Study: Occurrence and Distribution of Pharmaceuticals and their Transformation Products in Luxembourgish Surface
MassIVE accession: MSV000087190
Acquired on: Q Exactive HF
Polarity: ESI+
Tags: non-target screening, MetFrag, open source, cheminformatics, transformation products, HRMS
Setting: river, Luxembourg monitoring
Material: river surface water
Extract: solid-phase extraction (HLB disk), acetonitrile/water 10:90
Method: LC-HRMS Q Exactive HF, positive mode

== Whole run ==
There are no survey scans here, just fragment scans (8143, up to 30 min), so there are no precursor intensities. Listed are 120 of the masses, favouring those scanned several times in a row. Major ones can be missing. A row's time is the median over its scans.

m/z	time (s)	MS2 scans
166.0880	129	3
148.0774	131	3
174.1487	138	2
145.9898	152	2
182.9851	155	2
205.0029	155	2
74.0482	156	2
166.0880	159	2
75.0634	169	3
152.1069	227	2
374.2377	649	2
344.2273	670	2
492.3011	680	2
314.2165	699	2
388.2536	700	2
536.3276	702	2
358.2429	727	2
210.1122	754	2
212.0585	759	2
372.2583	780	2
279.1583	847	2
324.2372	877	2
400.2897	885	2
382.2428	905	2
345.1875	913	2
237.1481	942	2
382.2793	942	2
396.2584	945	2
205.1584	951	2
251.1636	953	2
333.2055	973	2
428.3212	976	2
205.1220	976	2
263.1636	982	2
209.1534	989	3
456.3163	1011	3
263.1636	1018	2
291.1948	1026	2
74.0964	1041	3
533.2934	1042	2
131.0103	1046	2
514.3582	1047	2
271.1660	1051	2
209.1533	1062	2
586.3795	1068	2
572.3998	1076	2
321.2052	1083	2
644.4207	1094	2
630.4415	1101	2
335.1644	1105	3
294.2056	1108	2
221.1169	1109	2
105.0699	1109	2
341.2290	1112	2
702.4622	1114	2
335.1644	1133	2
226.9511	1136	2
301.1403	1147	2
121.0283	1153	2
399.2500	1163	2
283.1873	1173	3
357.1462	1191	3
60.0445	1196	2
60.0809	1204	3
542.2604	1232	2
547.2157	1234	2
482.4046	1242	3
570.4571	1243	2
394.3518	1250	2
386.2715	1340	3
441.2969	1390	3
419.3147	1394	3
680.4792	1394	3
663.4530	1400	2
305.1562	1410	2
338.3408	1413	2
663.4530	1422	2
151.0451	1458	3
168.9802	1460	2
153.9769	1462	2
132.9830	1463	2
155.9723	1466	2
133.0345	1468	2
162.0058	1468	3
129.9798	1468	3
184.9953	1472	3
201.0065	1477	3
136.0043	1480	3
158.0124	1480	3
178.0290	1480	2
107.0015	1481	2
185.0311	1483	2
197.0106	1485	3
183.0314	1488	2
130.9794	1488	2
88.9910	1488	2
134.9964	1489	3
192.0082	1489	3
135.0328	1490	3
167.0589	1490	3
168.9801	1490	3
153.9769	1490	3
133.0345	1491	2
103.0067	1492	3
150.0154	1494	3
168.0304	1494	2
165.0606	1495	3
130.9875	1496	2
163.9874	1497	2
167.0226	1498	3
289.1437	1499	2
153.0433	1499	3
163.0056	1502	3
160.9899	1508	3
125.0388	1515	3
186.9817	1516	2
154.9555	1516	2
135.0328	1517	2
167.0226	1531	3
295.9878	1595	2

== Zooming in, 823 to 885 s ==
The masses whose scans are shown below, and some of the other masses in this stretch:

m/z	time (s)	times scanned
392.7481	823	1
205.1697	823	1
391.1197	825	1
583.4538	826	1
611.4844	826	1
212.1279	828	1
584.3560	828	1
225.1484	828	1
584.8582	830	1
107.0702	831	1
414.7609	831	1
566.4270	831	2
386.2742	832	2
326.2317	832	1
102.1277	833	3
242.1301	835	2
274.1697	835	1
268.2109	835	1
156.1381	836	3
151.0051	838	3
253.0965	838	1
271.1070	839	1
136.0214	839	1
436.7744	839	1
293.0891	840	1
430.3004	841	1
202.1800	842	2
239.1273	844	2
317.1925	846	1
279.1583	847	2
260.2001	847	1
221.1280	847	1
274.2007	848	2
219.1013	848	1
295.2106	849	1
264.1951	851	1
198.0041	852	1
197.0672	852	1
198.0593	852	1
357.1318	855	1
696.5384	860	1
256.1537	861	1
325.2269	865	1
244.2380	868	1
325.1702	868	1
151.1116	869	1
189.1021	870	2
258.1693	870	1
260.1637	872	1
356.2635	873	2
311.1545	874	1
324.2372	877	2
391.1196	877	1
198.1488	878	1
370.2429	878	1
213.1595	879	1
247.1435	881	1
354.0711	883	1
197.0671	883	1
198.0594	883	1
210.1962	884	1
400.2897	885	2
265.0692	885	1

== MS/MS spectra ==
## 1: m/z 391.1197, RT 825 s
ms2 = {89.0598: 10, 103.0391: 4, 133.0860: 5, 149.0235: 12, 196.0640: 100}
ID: Possibly a dimer of the ion at 196.0640. Fragments with one fitting formula: 133.0860 C6H13O3+, 89.0598 C4H9O2+. Formula candidates: C14H24N4O5PS+, score 0.18. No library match.

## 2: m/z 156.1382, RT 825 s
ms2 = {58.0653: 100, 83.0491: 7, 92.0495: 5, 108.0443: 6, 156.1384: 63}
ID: Tentatively Triacetonamine, CC1(C)CC(=O)CC(C)(C)N1 or a related isomer (C9H17NO, [M+H]+). Estimated probability 0.66.
Chance of each structure for C9H17NO [M+H]+:
  Triacetonamine, CC1(C)CC(=O)CC(C)(C)N1 (44%)
  other (56%)

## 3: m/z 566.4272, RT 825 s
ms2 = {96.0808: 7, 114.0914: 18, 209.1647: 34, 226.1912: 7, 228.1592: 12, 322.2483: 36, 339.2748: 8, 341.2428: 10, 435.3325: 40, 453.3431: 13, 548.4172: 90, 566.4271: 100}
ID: Mass differences fit H2O to 548.4172. [M+H]+ of C30H55N5O5; best candidate, uncertain: O=C1CCCCCNC(=O)CCCCCNC(=O)CCCCCNC(=O)CCCCCNC(=O)CCCCCN1. Estimated probability 0.58.
Chance of each structure for C30H55N5O5 [M+H]+:
  O=C1CCCCCNC(=O)CCCCCNC(=O)CCCCCNC(=O)CCCCCNC(=O)CCCCCN1 (58%)
  other (42%)

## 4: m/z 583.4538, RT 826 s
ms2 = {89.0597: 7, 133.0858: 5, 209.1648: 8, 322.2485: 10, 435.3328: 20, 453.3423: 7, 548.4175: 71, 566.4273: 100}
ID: Mass differences fit NH3 to 566.4273, H2O + NH3 to 548.4175. C30H59N6O5+; most likely C30H55N5O5 as [M+NH4]+. No structure assigned. Estimated probability 0.70.
Chance of each structure for C30H55N5O5 [M+NH4]+:
  O=C1CCCCCNC(=O)CCCCCNC(=O)CCCCCNC(=O)CCCCCNC(=O)CCCCCN1 (49%)
  other (51%)

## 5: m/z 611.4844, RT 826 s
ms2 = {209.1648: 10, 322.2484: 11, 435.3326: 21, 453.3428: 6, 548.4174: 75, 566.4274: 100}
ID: Mass differences fit C2H7N to 566.4274. No formula scored well. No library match.

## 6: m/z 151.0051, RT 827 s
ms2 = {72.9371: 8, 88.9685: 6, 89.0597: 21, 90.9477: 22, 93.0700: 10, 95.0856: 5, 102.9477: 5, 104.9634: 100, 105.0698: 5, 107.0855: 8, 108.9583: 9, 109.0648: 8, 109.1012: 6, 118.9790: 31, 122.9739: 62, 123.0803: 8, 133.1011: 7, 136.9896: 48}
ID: Reads as inorganic or metal-containing ion. Estimated probability 0.80.

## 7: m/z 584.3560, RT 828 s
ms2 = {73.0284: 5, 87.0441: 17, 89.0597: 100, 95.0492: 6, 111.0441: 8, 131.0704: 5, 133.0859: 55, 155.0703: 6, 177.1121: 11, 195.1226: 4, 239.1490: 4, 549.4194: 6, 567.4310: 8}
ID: Fragments with one fitting formula: 111.0441 C6H7O2+, 95.0492 C6H7O+, 89.0597 C4H9O2+, 87.0441 C4H7O2+. Often a marker: 89.0597 (polyethylene glycol unit); isomers are possible. Formula candidates: C27H55NO10P+, score 0.21. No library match.

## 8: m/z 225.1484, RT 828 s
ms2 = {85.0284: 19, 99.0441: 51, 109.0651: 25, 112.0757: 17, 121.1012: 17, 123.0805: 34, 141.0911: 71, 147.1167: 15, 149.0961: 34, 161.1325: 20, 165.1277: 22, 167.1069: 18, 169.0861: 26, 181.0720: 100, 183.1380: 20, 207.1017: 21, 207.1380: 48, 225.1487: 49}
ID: Mass differences fit H2O to 207.1380, C4H8 to 169.0861, C2H4O2 to 165.1277, CH2O2 + H2O to 161.1325. C13H21O3+; most likely C13H20O3 as [M+H]+. No structure assigned. Estimated probability 0.84.

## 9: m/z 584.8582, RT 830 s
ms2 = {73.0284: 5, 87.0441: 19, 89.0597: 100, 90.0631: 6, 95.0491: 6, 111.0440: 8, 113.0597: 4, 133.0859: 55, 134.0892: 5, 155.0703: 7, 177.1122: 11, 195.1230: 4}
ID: Fragments with one fitting formula: 89.0597 C4H9O2+, 87.0441 C4H7O2+, 73.0284 C3H5O2+. Often a marker: 89.0597 (polyethylene glycol unit); isomers are possible. No formula scored well. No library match.

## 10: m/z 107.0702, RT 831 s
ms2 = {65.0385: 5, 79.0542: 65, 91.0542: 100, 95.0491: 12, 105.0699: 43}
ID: Best ion formula, uncertain: C4H11O3+. The call may need more than this one scan.

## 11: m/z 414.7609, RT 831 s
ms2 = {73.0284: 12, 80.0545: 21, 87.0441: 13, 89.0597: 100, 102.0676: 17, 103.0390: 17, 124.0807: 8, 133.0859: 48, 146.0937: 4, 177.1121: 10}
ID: Fragments with one fitting formula: 103.0390 C4H7O3+, 89.0597 C4H9O2+, 87.0441 C4H7O2+, 73.0284 C3H5O2+. Often a marker: 89.0597 (polyethylene glycol unit); isomers are possible. No formula scored well. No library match.

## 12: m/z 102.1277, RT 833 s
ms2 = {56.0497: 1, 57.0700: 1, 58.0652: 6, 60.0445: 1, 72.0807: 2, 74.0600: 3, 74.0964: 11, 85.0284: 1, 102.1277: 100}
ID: Mass differences fit C2H4 to 74.0964. Likely Triethylamine, CCN(CC)CC (C6H15N, [M+H]+). Estimated probability 0.76. Class: Organonitrogen compounds.
Chance of each structure for C6H15N [M+H]+:
  Triethylamine, CCN(CC)CC (76%)
  other (24%)

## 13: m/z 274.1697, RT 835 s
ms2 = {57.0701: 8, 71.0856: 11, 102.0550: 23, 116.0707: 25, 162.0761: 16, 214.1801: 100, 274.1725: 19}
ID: Fragments with one fitting formula: 71.0856 C5H11+, 57.0701 C4H9+. No formula scored well. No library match.

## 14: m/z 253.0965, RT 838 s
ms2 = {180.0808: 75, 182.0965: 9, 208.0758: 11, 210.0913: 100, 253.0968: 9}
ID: Mass differences fit HNCO to 210.0913, CH3NO to 208.0758. [M+H]+ of C15H12N2O2; best candidate, uncertain: Oxcarbazepine, NC(=O)N1c2ccccc2CC(=O)c2ccccc21. Estimated probability 0.61. Class: Benzazepines.
Chance of each structure for C15H12N2O2 [M+H]+:
  Oxcarbazepine, NC(=O)N1c2ccccc2CC(=O)c2ccccc21 (61%)
  Carbamazepine-10,11-epoxide, NC(=O)N1c2ccccc2C2OC2c2ccccc21 (19%)
  other (20%)

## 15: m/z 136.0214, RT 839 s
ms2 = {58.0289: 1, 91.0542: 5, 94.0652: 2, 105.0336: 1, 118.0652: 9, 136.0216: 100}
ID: Best ion formula, uncertain: C7H6NS+. The call may need more than this one scan.

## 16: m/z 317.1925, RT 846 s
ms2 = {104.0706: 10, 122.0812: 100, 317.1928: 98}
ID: Best ion formula, uncertain: C14H30NaO6+. This ion alone may not settle the call. Much of the strong signal is not assigned to this ion.

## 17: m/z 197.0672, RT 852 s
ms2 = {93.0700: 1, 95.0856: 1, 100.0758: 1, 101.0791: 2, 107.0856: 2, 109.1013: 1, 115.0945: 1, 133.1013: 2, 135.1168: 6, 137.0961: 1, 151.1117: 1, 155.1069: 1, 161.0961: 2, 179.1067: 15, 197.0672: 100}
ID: Fragments with one fitting formula: 100.0758 C5H10NO+, 93.0700 C7H9+. No formula scored well. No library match.

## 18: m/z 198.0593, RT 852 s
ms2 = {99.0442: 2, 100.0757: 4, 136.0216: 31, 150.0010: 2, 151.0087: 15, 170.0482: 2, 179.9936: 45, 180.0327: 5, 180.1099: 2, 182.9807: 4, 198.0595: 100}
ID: Best ion formula, uncertain: C6H13FNO3S+. The call may need more than this one scan.

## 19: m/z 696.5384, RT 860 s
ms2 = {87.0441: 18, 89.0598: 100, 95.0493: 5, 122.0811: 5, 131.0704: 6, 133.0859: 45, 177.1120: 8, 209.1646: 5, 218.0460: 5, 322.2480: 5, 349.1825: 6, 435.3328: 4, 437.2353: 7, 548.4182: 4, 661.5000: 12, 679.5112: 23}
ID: Mass differences fit NH3 to 679.5112, H2O + NH3 to 661.5000. Best ion formula, uncertain: C36H70N7O6+. This ion alone may not settle the call. Estimated probability 0.75.

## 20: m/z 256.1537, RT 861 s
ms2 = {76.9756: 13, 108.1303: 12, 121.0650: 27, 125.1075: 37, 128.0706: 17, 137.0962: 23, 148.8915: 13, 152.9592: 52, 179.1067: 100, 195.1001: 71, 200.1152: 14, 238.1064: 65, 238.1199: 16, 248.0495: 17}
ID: Best ion formula, uncertain: C13H22NO4+. This ion alone may not settle the call.

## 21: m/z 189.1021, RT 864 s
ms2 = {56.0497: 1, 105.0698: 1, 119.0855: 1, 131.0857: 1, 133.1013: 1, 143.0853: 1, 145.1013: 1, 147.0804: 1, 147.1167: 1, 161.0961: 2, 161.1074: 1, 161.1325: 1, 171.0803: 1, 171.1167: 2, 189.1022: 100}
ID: Mass differences fit CO to 161.1074. Best ion formula, uncertain: C11H13N2O+.

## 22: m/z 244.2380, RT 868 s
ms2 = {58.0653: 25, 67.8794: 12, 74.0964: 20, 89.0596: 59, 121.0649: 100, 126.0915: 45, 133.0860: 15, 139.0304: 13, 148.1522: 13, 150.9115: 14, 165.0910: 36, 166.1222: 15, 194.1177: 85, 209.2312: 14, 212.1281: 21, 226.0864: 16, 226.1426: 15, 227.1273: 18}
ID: Fragments with one fitting formula: 74.0964 C4H12N+, 58.0653 C3H8N+. No formula scored well. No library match.

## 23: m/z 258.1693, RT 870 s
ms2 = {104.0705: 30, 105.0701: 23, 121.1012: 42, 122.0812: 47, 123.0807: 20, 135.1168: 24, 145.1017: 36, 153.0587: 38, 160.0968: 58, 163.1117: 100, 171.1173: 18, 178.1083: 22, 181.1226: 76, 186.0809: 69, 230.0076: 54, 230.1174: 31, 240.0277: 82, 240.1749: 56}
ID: Fragments with one fitting formula: 135.1168 C10H15+, 123.0807 C8H11O+, 122.0812 C4H12NO3+, 121.1012 C9H13+, 104.0705 C4H10NO2+. No formula scored well. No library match.

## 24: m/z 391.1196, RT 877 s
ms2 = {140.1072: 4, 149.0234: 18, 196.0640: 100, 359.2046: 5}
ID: Possibly a dimer of the ion at 196.0640. Formula candidates: C23H20ClN2O2+, score 0.16. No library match.

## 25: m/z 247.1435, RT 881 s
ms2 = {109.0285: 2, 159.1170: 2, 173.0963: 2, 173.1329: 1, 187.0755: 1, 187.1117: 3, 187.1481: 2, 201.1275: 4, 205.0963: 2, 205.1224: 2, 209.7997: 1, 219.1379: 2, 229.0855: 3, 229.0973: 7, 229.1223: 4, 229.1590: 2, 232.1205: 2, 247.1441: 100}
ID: Mass differences fit C3H6 to 205.0963. Fragments with one fitting formula: 173.1329 C13H17+, 159.1170 C12H15+, 109.0285 C6H5O2+. No formula scored well. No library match.

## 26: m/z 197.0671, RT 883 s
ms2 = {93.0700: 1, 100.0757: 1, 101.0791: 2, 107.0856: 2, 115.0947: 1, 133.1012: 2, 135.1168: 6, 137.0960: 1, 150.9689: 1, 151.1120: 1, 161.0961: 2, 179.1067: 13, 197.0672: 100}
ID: No formula scored well. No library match.

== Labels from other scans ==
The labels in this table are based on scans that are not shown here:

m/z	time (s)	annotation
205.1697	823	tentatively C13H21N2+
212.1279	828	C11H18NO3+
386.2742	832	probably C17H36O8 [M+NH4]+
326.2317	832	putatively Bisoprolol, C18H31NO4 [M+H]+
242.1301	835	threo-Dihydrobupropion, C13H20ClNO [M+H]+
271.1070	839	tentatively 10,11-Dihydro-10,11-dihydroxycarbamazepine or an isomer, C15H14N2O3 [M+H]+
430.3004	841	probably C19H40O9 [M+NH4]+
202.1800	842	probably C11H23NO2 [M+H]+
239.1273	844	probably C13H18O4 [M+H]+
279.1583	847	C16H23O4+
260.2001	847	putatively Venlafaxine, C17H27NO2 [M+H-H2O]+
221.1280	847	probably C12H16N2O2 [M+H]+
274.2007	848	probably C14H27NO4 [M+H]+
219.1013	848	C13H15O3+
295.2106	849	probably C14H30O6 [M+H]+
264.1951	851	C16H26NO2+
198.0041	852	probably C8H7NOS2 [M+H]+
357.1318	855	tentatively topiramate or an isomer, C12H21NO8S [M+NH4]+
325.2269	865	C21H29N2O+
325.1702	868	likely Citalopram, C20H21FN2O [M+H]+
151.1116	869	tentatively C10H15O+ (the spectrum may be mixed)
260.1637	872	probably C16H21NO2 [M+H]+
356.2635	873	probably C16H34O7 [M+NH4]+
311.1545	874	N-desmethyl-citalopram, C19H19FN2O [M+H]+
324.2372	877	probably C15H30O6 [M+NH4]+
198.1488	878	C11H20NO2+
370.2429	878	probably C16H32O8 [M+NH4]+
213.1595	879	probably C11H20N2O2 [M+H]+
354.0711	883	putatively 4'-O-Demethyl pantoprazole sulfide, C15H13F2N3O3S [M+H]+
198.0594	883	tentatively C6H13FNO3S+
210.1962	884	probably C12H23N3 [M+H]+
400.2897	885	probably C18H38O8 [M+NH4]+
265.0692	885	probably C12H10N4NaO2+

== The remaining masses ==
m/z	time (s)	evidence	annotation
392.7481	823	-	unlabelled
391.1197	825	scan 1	unlabelled
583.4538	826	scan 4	probably C30H55N5O5 [M+NH4]+
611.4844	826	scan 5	unlabelled
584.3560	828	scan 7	unlabelled
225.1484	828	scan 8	probably C13H20O3 [M+H]+
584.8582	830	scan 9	unlabelled
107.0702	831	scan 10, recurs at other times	tentatively C4H11O3+ (perhaps background, or a peak's tail)
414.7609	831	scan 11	unlabelled
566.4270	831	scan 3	tentatively O=C1CCCCCNC(=O)CCCCCNC(=O)CCCCCNC(=O)CCCCCNC(=O)CCCCCN1, C30H55N5O5 [M+H]+, usually a lab contaminant
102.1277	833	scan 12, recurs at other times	likely Triethylamine, C6H15N [M+H]+, usually a lab contaminant (perhaps background, or a peak's tail)
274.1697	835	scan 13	unlabelled
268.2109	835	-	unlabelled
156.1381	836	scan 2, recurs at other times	tentatively Triacetonamine or an isomer, C9H17NO [M+H]+, usually a lab contaminant (perhaps background, or a peak's tail)
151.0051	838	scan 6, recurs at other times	probably an inorganic or metal-containing ion (perhaps background, or a peak's tail)
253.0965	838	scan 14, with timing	tentatively Oxcarbazepine, C15H12N2O2 [M+H]+, though it may just be [M+H-H2O]+ of the molecule that gives 271.1070 (tentatively 10,11-Dihydro-10,11-dihydroxycarbamazepine or an isomer)
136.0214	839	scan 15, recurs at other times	tentatively C7H6NS+ (perhaps background, or a peak's tail)
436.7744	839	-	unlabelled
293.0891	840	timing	probably [M+Na]+ of the molecule that gives 271.1070 (tentatively 10,11-Dihydro-10,11-dihydroxycarbamazepine or an isomer)
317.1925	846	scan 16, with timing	probably [M+Na]+ of the molecule that gives 295.2106 (C14H30O6)
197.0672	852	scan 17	unlabelled
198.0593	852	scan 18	tentatively C6H13FNO3S+
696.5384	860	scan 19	tentatively C36H70N7O6+
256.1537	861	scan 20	tentatively C13H22NO4+
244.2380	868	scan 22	unlabelled
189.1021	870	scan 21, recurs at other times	tentatively C11H13N2O+ (perhaps background, or a peak's tail)
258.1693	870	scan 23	unlabelled
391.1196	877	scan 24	unlabelled
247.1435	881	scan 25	unlabelled
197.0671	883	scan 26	unlabelled

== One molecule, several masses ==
- At 839 s, 2 masses probably come from one molecule, tentatively 10,11-Dihydro-10,11-dihydroxycarbamazepine or an isomer (C15H14N2O3): 271.1070 [M+H]+ and 293.0891 [M+Na]+.
- At 849 s, 2 masses probably come from one molecule, C14H30O6: 295.2106 [M+H]+ and 317.1925 [M+Na]+.